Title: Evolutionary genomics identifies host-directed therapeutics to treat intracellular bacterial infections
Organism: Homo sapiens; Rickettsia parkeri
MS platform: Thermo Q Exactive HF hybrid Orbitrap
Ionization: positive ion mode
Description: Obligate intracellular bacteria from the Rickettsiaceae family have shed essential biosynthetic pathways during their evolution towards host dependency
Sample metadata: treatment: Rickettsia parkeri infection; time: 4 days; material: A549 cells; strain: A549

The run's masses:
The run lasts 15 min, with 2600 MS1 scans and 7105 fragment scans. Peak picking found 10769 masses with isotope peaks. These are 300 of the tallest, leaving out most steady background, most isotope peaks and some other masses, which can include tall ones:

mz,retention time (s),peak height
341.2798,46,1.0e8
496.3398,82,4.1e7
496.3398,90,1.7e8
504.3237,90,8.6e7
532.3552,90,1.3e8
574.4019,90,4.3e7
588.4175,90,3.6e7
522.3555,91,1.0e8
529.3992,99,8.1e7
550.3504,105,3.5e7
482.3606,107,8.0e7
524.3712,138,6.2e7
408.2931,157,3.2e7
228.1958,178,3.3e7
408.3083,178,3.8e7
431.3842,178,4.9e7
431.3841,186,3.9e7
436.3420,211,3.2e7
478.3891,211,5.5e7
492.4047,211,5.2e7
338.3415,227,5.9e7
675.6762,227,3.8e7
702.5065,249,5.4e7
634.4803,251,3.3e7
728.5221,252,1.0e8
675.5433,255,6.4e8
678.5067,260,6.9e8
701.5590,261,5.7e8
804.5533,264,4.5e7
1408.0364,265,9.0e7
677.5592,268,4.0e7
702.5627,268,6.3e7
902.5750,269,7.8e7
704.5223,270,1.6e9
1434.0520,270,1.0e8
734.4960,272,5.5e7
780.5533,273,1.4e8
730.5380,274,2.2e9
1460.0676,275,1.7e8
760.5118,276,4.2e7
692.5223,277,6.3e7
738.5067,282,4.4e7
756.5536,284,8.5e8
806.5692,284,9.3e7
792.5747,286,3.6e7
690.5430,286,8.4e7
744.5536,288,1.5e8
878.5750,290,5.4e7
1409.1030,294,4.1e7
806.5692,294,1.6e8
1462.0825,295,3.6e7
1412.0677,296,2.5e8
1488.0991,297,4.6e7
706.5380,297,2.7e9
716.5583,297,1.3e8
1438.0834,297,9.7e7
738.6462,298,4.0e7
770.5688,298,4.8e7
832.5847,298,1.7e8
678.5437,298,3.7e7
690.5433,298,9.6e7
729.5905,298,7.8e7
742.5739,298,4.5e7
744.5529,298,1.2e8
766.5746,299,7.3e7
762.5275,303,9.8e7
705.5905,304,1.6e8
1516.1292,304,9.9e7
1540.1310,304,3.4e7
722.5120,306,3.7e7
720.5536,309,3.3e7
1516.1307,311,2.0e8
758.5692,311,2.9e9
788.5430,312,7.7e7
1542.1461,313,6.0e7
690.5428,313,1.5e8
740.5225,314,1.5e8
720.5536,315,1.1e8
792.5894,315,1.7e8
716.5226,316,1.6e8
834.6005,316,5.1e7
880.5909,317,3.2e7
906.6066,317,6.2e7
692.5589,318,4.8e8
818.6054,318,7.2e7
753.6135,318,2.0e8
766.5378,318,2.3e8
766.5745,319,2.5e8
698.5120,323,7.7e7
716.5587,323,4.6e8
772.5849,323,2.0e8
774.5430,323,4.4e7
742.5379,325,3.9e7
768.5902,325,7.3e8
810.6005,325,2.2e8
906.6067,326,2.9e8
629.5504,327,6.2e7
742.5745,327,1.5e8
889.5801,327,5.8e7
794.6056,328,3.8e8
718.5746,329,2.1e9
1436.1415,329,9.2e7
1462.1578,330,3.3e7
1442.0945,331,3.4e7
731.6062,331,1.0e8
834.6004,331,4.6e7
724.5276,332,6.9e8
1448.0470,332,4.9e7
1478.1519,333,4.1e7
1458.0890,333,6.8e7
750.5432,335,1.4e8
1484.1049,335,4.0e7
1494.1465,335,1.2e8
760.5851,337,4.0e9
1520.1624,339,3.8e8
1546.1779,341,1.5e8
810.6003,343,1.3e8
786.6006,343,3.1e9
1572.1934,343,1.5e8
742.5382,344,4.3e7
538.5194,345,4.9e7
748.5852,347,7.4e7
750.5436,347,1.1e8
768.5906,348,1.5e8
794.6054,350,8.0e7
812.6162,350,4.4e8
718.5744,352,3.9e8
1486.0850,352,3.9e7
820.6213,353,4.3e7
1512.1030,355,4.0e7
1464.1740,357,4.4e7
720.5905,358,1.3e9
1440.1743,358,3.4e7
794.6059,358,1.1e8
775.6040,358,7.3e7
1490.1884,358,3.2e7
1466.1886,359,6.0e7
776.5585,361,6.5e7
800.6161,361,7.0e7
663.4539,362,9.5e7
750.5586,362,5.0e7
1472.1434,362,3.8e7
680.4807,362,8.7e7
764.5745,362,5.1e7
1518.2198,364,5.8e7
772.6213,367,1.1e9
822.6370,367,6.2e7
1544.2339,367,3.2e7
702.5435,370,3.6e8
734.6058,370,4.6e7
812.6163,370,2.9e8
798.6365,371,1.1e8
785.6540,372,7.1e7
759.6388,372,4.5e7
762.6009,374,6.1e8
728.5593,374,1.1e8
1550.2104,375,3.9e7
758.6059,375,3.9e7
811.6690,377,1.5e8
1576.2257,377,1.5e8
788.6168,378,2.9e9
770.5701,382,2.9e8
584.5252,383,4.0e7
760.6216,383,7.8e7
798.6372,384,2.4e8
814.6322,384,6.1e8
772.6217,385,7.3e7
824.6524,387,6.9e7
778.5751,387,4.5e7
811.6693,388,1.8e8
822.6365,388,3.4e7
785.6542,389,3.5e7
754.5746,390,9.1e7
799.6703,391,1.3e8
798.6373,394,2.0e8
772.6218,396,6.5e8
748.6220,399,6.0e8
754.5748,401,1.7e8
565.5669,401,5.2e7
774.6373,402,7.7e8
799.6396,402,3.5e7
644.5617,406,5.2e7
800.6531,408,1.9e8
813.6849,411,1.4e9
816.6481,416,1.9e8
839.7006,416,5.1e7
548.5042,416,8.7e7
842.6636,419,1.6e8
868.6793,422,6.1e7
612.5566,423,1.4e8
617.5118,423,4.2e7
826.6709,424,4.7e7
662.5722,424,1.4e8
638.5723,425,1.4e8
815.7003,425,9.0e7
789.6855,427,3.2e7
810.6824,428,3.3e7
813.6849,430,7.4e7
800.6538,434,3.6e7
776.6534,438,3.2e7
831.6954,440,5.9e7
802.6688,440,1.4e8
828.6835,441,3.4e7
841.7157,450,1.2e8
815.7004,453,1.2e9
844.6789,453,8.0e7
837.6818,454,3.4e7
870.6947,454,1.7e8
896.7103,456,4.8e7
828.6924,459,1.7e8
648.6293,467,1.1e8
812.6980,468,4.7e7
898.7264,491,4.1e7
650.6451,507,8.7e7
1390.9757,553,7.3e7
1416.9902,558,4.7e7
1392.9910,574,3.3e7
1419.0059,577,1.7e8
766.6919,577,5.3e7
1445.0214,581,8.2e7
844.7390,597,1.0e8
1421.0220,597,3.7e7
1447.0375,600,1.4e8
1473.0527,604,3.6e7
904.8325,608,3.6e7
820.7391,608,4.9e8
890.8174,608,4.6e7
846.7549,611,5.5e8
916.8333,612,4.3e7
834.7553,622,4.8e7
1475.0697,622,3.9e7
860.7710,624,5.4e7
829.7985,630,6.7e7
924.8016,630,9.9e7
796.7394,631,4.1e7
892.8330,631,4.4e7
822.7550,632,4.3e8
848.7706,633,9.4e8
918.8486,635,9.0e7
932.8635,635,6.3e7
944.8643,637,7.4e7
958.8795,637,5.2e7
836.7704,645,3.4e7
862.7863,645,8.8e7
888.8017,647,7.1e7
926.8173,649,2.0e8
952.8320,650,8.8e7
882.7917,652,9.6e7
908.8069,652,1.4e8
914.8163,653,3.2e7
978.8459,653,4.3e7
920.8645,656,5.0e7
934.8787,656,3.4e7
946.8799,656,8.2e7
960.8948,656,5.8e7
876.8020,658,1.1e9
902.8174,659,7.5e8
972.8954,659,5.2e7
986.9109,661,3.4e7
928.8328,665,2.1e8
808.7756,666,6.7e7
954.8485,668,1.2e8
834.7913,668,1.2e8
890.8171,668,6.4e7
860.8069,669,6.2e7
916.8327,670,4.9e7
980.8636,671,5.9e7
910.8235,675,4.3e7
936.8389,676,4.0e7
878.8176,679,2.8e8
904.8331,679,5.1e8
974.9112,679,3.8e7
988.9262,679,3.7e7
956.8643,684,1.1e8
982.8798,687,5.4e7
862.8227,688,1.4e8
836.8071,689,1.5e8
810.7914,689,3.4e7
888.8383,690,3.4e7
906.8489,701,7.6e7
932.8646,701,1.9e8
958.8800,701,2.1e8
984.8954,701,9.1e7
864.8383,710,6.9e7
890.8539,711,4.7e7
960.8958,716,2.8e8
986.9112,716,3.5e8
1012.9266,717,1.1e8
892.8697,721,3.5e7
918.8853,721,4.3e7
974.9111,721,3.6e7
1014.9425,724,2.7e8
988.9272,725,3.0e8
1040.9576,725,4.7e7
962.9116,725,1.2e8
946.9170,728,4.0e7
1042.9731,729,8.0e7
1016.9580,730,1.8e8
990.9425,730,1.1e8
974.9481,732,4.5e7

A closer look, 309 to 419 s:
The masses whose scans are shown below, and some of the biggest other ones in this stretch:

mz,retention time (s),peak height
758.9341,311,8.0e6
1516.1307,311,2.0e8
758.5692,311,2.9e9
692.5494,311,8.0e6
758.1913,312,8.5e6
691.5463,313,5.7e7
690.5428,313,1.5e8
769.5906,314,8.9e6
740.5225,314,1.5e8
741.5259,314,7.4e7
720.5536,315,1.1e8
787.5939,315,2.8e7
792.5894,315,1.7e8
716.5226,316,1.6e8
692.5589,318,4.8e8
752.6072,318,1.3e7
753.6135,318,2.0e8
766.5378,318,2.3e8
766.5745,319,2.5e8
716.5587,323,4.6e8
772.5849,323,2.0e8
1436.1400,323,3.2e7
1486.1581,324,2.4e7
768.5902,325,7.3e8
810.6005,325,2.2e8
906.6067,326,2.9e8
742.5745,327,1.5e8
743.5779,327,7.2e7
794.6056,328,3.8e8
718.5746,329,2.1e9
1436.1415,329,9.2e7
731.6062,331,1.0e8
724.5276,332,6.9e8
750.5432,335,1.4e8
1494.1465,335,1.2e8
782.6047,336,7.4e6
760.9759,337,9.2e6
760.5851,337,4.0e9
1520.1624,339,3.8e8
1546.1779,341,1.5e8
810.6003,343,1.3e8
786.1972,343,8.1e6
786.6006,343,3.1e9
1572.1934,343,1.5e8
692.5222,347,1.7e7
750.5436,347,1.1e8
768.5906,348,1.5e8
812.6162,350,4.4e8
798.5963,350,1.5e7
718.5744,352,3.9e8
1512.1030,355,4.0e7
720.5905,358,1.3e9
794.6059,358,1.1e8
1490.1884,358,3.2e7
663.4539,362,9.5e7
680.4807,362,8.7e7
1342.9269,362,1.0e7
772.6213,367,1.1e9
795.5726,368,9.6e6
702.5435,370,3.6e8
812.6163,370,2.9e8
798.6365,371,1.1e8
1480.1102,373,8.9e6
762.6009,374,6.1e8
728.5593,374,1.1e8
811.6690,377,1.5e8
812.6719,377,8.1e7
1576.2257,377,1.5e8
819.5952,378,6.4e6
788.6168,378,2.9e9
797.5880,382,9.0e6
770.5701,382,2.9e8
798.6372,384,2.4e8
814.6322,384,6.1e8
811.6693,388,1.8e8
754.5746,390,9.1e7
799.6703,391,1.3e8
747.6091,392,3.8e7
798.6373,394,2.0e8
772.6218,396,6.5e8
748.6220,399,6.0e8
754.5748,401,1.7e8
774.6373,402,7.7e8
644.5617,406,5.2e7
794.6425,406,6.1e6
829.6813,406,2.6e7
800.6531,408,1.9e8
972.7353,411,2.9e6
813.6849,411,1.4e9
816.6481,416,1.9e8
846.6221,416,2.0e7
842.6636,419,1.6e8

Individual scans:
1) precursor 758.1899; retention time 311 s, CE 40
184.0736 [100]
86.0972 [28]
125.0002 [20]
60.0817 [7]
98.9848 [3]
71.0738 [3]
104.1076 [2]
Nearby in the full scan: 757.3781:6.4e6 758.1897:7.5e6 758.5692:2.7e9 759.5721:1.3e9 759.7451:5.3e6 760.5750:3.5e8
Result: Small ions: 86.0972 C5H12N+, 60.0817 C3H10N+. Candidate ion formulas, none certain: C28H41NO21P+, score 0.33; C33H37NNaO18+, score 0.27. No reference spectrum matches. The spectrum may be mixed.

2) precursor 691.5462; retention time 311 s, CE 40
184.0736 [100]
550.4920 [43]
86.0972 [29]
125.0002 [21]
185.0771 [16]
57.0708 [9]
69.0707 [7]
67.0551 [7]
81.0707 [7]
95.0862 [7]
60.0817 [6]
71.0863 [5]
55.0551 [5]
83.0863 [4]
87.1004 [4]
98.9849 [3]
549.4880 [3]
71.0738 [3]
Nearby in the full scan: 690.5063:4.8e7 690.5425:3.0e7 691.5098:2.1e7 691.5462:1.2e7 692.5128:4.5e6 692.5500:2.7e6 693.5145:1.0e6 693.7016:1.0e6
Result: Likely the lipid PC O-30:1 (C38H76NO7P, [M+H]+). The selected precursor is its M+1 isotope peak. The spectrum may be mixed.

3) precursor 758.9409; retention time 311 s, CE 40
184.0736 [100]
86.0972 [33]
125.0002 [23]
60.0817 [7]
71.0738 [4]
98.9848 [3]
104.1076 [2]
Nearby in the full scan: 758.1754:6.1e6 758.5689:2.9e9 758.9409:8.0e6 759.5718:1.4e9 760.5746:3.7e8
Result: Small ions: 86.0972 C5H12N+, 60.0817 C3H10N+. No confident formula. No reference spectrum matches. The spectrum may be mixed.

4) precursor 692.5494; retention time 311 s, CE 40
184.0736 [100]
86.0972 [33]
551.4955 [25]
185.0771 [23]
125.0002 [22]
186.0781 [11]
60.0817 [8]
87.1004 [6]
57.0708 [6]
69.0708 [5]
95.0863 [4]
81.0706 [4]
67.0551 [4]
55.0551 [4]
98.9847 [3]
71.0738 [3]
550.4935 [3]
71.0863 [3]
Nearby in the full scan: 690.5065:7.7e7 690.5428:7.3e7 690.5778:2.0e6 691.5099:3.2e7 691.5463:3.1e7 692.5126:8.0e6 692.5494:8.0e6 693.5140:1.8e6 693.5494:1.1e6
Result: Small ions: 86.0972 C5H12N+, 60.0817 C3H10N+. No confident formula. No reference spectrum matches. The spectrum may be mixed.

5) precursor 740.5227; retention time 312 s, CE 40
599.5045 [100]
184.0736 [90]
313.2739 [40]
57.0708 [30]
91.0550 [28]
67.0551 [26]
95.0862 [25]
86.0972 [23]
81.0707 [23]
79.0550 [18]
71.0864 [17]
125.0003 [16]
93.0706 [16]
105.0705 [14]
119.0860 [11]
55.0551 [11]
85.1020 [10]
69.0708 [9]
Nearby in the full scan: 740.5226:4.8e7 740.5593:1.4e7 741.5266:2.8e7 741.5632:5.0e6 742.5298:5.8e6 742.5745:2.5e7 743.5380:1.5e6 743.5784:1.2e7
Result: The ion is C41H75NO8P+.
Assigned peaks:
  55.0551: C4H7+
  57.0708: C4H9+
  67.0551: C5H7+
  69.0708: C5H9+
  71.0864: C5H11+
  79.0550: C6H7+
  81.0707: C6H9+
  85.1020: C6H13+
  86.0972: C5H12N+
  91.0550: C7H7+
  93.0706: C7H9+
  95.0862: C7H11+
  105.0705: C8H9+
  119.0860: C9H11+
  125.0003: C2H6O4P+
  184.0736: C5H15NO4P+

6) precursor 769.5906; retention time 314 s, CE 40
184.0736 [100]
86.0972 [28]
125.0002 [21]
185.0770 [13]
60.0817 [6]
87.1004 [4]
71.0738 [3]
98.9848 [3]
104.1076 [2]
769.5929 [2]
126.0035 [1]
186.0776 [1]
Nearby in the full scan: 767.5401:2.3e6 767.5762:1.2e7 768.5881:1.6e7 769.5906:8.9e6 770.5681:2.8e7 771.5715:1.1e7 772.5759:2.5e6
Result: Tentatively the lipid PC O-36:4 (C44H82NO7P, [M+H]+). The selected precursor is its M+1 isotope peak.

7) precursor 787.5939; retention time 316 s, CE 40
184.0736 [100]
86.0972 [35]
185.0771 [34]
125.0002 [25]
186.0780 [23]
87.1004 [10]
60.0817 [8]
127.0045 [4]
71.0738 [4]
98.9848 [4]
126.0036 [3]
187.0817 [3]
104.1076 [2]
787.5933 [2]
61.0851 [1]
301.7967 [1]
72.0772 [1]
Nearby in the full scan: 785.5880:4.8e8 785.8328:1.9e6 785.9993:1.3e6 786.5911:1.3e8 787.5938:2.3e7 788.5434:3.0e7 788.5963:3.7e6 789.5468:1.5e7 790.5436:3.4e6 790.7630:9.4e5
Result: Tentative composition C43H84N2O8P+. This ion alone may not settle the call.
Assigned peaks:
  60.0817: C3H10N+
  86.0972: C5H12N+
  125.0002: C2H6O4P+
  184.0736: C5H15NO4P+
  787.5933: C43H84N2O8P+ (precursor)

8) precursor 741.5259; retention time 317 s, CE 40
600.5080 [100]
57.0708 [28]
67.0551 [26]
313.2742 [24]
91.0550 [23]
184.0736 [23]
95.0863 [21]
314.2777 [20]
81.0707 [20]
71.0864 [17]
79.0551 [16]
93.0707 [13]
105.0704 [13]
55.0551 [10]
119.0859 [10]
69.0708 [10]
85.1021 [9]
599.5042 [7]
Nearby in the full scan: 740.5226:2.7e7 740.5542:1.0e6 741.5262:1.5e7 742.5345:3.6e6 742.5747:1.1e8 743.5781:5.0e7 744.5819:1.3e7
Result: The ion is C41H75NO8P+. The selected precursor is its M+1 isotope peak.

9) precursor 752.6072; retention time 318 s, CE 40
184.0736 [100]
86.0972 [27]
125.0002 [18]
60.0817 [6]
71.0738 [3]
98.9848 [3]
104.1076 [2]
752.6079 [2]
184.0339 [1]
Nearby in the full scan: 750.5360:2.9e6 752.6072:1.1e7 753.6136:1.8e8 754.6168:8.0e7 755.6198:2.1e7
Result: Small ions: 86.0972 C5H12N+. No confident formula. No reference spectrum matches.

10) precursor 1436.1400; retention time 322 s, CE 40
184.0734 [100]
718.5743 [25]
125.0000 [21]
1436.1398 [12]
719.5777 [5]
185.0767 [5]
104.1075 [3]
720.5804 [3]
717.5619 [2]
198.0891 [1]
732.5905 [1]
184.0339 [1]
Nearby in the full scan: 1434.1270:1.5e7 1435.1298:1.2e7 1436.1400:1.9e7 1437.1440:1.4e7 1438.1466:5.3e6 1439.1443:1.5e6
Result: Likely the lipid PC O-32:1 (C40H80NO7P, [2M+H]+). This ion alone may not settle the call.
Assigned peaks:
  125.0000: C2H6O4P+
  1436.1398: C80H161N2O14P2+ (precursor)

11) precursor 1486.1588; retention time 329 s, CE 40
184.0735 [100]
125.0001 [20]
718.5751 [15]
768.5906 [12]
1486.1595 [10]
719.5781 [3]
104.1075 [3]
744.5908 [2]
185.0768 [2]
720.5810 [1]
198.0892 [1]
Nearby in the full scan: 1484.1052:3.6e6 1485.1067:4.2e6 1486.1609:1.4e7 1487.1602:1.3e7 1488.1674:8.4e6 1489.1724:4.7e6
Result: Tentatively the lipid PC O-33:1 (C41H82NO7P, [2M+Na]+). This ion alone may not settle the call.

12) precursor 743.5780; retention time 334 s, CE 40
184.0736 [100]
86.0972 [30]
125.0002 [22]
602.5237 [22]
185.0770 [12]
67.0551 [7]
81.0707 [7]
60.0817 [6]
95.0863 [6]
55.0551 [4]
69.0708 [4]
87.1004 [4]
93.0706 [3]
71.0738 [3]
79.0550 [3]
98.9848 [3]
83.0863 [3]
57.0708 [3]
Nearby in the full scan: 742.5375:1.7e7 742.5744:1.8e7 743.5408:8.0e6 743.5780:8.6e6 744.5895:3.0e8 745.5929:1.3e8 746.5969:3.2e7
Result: Likely the lipid PC O-34:3 (C42H80NO7P, [M+H]+). The selected precursor is its M+1 isotope peak.

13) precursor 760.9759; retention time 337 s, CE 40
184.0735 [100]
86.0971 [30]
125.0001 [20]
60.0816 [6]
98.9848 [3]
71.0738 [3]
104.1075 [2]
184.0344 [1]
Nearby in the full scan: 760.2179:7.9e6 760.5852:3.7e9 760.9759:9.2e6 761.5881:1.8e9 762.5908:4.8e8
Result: Small ions: 86.0971 C5H12N+, 60.0816 C3H10N+. No confident formula. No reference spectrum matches. The spectrum may be mixed.

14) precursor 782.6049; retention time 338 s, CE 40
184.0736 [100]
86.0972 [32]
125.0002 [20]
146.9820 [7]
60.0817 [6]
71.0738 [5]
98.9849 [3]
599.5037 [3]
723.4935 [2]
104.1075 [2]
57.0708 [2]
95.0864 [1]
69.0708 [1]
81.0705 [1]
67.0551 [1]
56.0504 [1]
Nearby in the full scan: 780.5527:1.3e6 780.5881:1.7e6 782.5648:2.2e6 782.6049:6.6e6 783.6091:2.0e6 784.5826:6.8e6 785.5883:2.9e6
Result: Tentative composition C45H85NO7P+.
Assigned peaks:
  60.0817: C3H10N+
  86.0972: C5H12N+
  125.0002: C2H6O4P+
  184.0736: C5H15NO4P+

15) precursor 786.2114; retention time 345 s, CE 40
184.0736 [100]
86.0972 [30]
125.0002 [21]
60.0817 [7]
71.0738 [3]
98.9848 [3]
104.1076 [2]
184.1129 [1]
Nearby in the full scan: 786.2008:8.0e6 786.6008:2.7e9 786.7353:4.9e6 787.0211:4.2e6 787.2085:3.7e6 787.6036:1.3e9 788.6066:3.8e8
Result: Small ions: 86.0972 C5H12N+, 60.0817 C3H10N+. No confident formula. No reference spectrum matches.

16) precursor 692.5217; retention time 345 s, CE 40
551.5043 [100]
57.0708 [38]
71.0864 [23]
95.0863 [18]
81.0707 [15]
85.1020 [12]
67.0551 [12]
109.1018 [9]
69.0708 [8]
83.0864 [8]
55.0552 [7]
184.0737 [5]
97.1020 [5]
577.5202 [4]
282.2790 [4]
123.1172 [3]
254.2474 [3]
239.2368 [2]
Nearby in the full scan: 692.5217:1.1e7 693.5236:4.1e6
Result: The ion is C37H75NO8P+.
Assigned peaks:
  55.0552: C4H7+
  57.0708: C4H9+
  67.0551: C5H7+
  69.0708: C5H9+
  71.0864: C5H11+
  81.0707: C6H9+
  83.0864: C6H11+
  85.1020: C6H13+
  95.0863: C7H11+
  97.1020: C7H13+
  109.1018: C8H13+
  184.0737: C5H15NO4P+

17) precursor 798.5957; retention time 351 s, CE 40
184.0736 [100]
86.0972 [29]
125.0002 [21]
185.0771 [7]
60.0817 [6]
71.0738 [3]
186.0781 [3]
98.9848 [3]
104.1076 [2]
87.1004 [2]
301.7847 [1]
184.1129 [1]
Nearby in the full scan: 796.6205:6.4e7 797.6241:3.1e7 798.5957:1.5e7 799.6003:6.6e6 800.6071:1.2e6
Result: Small ions: 86.0972 C5H12N+, 60.0817 C3H10N+. No confident formula. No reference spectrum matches.

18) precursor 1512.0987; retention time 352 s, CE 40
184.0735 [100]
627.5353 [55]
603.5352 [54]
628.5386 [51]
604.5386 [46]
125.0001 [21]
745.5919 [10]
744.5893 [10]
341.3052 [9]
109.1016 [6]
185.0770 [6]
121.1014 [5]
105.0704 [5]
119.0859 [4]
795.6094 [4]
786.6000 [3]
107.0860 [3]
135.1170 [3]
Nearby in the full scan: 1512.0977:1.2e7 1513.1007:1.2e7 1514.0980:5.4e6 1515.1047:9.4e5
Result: Tentative composition C84H157N2O16P2+. This ion alone may not settle the call. Much of the strong signal is not assigned to this ion.

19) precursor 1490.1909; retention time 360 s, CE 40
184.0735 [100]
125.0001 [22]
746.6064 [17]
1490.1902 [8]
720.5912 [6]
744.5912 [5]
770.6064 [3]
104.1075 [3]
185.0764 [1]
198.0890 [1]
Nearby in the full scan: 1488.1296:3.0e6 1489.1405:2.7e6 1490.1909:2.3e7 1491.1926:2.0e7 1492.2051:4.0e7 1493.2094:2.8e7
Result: Tentative composition C82H168N2NaO14P2+. This ion alone may not settle the call.

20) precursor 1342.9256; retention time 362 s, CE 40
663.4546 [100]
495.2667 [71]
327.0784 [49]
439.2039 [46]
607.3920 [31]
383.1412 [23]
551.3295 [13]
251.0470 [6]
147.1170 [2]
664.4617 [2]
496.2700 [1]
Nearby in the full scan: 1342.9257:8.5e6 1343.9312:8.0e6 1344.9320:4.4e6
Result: Tentative composition C84H130NO8P2+. This ion alone may not settle the call.
Assigned peaks:
  251.0470: C5H17O7P2+
  327.0784: C11H21O7P2+
  383.1412: C15H29O7P2+
  439.2039: C19H37O7P2+
  495.2667: C23H45O7P2+

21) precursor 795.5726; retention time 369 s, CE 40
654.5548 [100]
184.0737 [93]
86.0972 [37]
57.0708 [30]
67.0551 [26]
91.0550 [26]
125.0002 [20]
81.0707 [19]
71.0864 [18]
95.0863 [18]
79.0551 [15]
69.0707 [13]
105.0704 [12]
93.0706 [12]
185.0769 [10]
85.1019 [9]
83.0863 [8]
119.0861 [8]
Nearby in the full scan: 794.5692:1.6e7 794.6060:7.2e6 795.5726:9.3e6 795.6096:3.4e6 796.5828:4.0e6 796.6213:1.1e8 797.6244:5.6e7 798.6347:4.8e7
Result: The ion is C45H81NO8P+. Likely class: Glycerophospholipids. The selected precursor is its M+1 isotope peak.

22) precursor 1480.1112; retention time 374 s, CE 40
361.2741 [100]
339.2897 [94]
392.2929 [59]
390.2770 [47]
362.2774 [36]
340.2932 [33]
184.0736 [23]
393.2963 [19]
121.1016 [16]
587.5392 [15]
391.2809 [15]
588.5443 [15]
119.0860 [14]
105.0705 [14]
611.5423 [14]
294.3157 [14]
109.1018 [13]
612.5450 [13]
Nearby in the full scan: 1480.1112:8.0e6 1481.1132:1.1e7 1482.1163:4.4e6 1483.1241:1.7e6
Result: Tentative composition C84H157N2O14P2+. This ion alone may not settle the call.

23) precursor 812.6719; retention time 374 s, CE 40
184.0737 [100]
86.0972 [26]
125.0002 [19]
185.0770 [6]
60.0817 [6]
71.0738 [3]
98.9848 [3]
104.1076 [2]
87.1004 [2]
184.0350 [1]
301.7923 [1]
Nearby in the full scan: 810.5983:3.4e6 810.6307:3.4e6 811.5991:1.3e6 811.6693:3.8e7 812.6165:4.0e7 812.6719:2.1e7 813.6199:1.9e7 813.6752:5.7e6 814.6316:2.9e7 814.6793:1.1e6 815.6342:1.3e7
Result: Likely the lipid SM 42:3;O2 (C47H91N2O6P, [M+H]+). The selected precursor is its M+1 isotope peak. The spectrum may be mixed.

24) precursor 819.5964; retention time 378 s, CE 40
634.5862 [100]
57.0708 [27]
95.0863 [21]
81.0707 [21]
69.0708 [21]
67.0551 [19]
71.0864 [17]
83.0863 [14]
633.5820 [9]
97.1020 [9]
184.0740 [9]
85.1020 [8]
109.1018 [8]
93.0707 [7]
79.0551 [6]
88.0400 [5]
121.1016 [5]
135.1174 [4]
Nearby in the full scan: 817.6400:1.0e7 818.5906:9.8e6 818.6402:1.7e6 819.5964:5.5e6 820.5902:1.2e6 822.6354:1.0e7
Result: The ion is C44H85NO10P+. Likely class: Glycerophospholipids. The selected precursor is its M+1 isotope peak.

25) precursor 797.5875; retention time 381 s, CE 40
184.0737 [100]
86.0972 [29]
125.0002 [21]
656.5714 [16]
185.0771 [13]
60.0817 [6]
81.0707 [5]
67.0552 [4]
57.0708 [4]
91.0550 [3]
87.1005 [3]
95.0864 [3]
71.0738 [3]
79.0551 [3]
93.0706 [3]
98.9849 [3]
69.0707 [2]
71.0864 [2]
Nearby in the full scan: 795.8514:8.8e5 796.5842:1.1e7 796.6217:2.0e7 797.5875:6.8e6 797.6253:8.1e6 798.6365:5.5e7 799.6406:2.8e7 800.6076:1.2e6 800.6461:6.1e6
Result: The ion is C45H83NO8P+. The selected precursor is its M+1 isotope peak. The spectrum may be mixed.

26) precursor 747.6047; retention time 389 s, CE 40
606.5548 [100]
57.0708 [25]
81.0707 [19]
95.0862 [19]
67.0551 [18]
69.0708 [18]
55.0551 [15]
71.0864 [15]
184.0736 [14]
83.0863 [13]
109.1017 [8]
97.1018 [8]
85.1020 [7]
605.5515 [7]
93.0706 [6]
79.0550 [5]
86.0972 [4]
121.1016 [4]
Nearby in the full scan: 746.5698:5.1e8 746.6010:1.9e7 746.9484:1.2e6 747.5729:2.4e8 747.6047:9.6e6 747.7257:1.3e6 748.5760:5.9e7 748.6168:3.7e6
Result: Small ions: 109.1017 C8H13+, 97.1018 C7H13+, 95.0862 C7H11+, 93.0706 C7H9+, 85.1020 C6H13+, 83.0863 C6H11+, 81.0707 C6H9+, 79.0550 C6H7+, 71.0864 C5H11+, 69.0708 C5H9+, 67.0551 C5H7+. No confident formula. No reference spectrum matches. The spectrum may be mixed.

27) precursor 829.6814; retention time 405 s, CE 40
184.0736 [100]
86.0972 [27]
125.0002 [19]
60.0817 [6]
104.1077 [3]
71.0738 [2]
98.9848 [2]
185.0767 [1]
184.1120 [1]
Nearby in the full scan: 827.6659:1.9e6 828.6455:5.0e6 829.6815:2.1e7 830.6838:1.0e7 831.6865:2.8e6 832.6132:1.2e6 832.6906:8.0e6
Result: Tentative composition C47H94N2O7P+.
Assigned peaks:
  60.0817: C3H10N+
  86.0972: C5H12N+
  125.0002: C2H6O4P+
  184.0736: C5H15NO4P+

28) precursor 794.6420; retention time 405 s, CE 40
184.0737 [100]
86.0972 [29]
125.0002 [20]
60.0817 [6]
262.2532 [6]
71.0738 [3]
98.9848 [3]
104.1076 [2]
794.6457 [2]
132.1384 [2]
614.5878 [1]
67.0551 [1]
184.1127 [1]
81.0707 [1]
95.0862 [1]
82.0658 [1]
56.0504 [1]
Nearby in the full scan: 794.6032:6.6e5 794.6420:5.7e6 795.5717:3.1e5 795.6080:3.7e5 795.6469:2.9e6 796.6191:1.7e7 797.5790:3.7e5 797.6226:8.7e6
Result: Tentative composition C47H89NO6P+. This ion alone may not settle the call.
Assigned peaks:
  60.0817: C3H10N+
  86.0972: C5H12N+
  125.0002: C2H6O4P+
  184.0737: C5H15NO4P+
  794.6457: C47H89NO6P+ (precursor)

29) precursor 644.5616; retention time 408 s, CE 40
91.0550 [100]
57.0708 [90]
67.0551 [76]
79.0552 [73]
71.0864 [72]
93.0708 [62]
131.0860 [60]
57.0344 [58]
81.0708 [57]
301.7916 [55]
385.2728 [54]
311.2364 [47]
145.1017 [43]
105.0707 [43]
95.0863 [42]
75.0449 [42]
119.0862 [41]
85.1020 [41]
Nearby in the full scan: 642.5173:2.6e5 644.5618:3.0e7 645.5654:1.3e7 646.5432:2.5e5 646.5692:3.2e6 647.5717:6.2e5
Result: Tentative composition C41H74NO4+.
Assigned peaks:
  57.0344: C3H5O+
  57.0708: C4H9+
  67.0551: C5H7+
  71.0864: C5H11+
  75.0449: C3H7O2+
  79.0552: C6H7+
  81.0708: C6H9+
  85.1020: C6H13+
  91.0550: C7H7+
  93.0708: C7H9+
  95.0863: C7H11+
  105.0707: C8H9+
  119.0862: C9H11+
  131.0860: C10H11+
  145.1017: C11H13+

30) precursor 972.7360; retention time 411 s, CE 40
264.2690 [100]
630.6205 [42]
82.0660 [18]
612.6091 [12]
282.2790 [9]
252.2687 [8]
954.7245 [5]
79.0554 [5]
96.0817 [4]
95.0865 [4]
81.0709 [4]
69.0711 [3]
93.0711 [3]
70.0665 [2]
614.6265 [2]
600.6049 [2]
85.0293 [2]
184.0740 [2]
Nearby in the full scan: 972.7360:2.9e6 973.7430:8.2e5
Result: The ion is C54H102NO13+.

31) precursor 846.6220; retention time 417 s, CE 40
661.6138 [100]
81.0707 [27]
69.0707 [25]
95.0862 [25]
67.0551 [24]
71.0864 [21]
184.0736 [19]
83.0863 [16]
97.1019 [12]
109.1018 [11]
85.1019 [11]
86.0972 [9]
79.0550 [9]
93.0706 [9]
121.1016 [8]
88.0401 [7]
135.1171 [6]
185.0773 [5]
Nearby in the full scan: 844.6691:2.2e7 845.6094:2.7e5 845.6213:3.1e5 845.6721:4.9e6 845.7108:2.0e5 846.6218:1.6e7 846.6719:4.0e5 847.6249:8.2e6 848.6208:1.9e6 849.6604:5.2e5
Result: Lipid: PS 40:1 (C46H88NO10P, [M+H]+). Only the total of carbons and double bonds is known.
Assigned peaks:
  67.0551: C5H7+
  69.0707: C5H9+
  71.0864: C5H11+
  79.0550: C6H7+
  81.0707: C6H9+
  83.0863: C6H11+
  85.1019: C6H13+
  88.0401: C3H6NO2+
  93.0706: C7H9+
  95.0862: C7H11+
  97.1019: C7H13+
  109.1018: C8H13+
  121.1016: C9H13+
  135.1171: C10H15+

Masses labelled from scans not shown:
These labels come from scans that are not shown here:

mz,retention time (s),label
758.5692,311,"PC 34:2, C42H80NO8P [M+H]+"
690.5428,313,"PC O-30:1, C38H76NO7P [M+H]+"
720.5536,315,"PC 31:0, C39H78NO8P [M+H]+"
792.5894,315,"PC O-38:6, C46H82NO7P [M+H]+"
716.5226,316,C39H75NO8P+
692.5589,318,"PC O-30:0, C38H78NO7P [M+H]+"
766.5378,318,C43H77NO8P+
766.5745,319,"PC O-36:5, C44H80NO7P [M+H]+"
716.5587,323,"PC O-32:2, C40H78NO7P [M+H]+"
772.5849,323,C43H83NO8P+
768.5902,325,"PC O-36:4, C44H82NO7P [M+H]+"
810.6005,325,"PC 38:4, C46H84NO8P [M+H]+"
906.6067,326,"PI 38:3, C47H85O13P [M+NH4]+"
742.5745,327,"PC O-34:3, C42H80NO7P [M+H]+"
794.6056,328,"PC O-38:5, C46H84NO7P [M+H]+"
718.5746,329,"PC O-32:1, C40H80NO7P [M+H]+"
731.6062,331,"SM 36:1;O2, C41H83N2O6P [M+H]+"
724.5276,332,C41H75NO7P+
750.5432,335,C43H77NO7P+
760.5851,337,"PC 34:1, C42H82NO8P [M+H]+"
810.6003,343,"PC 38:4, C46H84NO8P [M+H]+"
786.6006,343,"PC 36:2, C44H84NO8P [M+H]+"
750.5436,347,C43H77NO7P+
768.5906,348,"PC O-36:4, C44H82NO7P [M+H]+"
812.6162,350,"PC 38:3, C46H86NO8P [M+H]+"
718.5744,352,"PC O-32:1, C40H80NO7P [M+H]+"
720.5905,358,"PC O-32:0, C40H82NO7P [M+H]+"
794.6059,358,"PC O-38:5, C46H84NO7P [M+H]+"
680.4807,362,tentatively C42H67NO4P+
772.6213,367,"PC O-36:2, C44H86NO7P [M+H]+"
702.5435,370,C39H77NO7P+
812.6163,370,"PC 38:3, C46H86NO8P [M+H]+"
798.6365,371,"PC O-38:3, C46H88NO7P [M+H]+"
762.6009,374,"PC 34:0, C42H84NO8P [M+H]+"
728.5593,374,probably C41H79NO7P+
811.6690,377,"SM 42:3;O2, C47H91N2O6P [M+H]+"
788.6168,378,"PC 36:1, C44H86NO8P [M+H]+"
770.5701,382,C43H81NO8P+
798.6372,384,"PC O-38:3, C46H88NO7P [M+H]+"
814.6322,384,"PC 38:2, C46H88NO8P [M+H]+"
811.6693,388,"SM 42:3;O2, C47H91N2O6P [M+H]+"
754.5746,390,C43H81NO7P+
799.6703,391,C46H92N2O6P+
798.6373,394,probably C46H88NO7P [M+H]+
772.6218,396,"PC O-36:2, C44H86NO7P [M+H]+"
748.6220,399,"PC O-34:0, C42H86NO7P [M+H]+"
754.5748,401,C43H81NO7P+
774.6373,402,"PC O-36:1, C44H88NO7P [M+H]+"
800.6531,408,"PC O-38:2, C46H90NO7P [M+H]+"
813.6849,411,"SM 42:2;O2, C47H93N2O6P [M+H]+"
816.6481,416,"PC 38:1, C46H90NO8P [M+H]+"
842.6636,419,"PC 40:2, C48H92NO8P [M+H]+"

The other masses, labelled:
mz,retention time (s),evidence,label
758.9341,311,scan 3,unassigned
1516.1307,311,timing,probably [2M+H]+ of the molecule that gives 758.5692 (PC 34:2)
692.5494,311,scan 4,unassigned
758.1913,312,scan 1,unassigned
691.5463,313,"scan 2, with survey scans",probably an isotope peak of 690.5428
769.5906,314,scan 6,perhaps an isotope peak of C44H83NO7P+
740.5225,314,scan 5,C41H75NO8P+
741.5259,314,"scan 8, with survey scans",probably an isotope peak of 740.5225
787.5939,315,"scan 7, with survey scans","probably an isotope peak of 784.5848, and not the ion that its scan alone suggests"
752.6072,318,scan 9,unassigned
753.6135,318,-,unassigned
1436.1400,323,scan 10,"likely PC O-32:1, C40H80NO7P [2M+H]+"
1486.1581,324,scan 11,"tentatively PC O-33:1, C41H82NO7P [2M+Na]+"
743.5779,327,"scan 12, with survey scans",probably an isotope peak of 742.5745
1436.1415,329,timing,probably [2M+H]+ of the molecule that gives 718.5746 (PC O-32:1)
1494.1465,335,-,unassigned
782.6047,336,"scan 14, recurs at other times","tentatively C45H85NO7P+ (perhaps background, or a peak's tail)"
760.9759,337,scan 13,unassigned
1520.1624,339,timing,probably [2M+H]+ of the molecule that gives 760.5851 (PC 34:1)
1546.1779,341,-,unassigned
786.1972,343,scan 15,unassigned
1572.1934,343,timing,probably [2M+H]+ of the molecule that gives 786.6006 (PC 36:2)
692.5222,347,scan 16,C37H75NO8P+
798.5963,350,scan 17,unassigned
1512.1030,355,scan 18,tentatively C84H157N2O16P2+ (the spectrum may be mixed)
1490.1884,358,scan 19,tentatively C82H168N2NaO14P2+
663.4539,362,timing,probably [M+H]+ of the molecule that gives 680.4807 (tentatively C42H63O4P)
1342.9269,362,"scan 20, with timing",probably [2M+NH4]+ of the molecule that gives 680.4807 (tentatively C42H63O4P)
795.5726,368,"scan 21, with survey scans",probably an isotope peak of 794.5691
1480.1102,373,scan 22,tentatively C84H157N2O14P2+
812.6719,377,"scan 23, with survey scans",probably an isotope peak of 811.6690
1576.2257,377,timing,probably [2M+H]+ of the molecule that gives 788.6168 (PC 36:1)
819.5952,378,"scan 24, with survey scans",probably an isotope peak of 818.5911
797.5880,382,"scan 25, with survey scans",probably an isotope peak of 796.5847
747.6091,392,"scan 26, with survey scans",probably an isotope peak of 746.6052
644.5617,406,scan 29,tentatively C41H74NO4+
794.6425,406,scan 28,tentatively C47H89NO6P+
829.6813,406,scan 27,tentatively C47H94N2O7P+
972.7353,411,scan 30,probably C54H102NO13+
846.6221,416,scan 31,"PS 40:1, C46H88NO10P [M+H]+"

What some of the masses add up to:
- At 311 s, 2 masses probably come from one molecule, PC 34:2 (C42H80NO8P): 758.5692 [M+H]+ and 1516.1307 [2M+H]+.
- At 329 s, 2 masses probably come from one molecule, PC O-32:1 (C40H80NO7P): 718.5746 [M+H]+ and 1436.1415 [2M+H]+.
- At 337 s, 2 masses probably come from one molecule, PC 34:1 (C42H82NO8P): 760.5851 [M+H]+ and 1520.1624 [2M+H]+.
- At 343 s, 2 masses probably come from one molecule, PC 36:2 (C44H84NO8P): 786.6006 [M+H]+ and 1572.1934 [2M+H]+.
- At 362 s, 3 masses probably come from one molecule, C42H63O4P: 680.4807 [M+NH4]+, 663.4539 [M+H]+ and 1342.9269 [2M+NH4]+.
- At 378 s, 2 masses probably come from one molecule, PC 36:1 (C44H86NO8P): 788.6168 [M+H]+ and 1576.2257 [2M+H]+.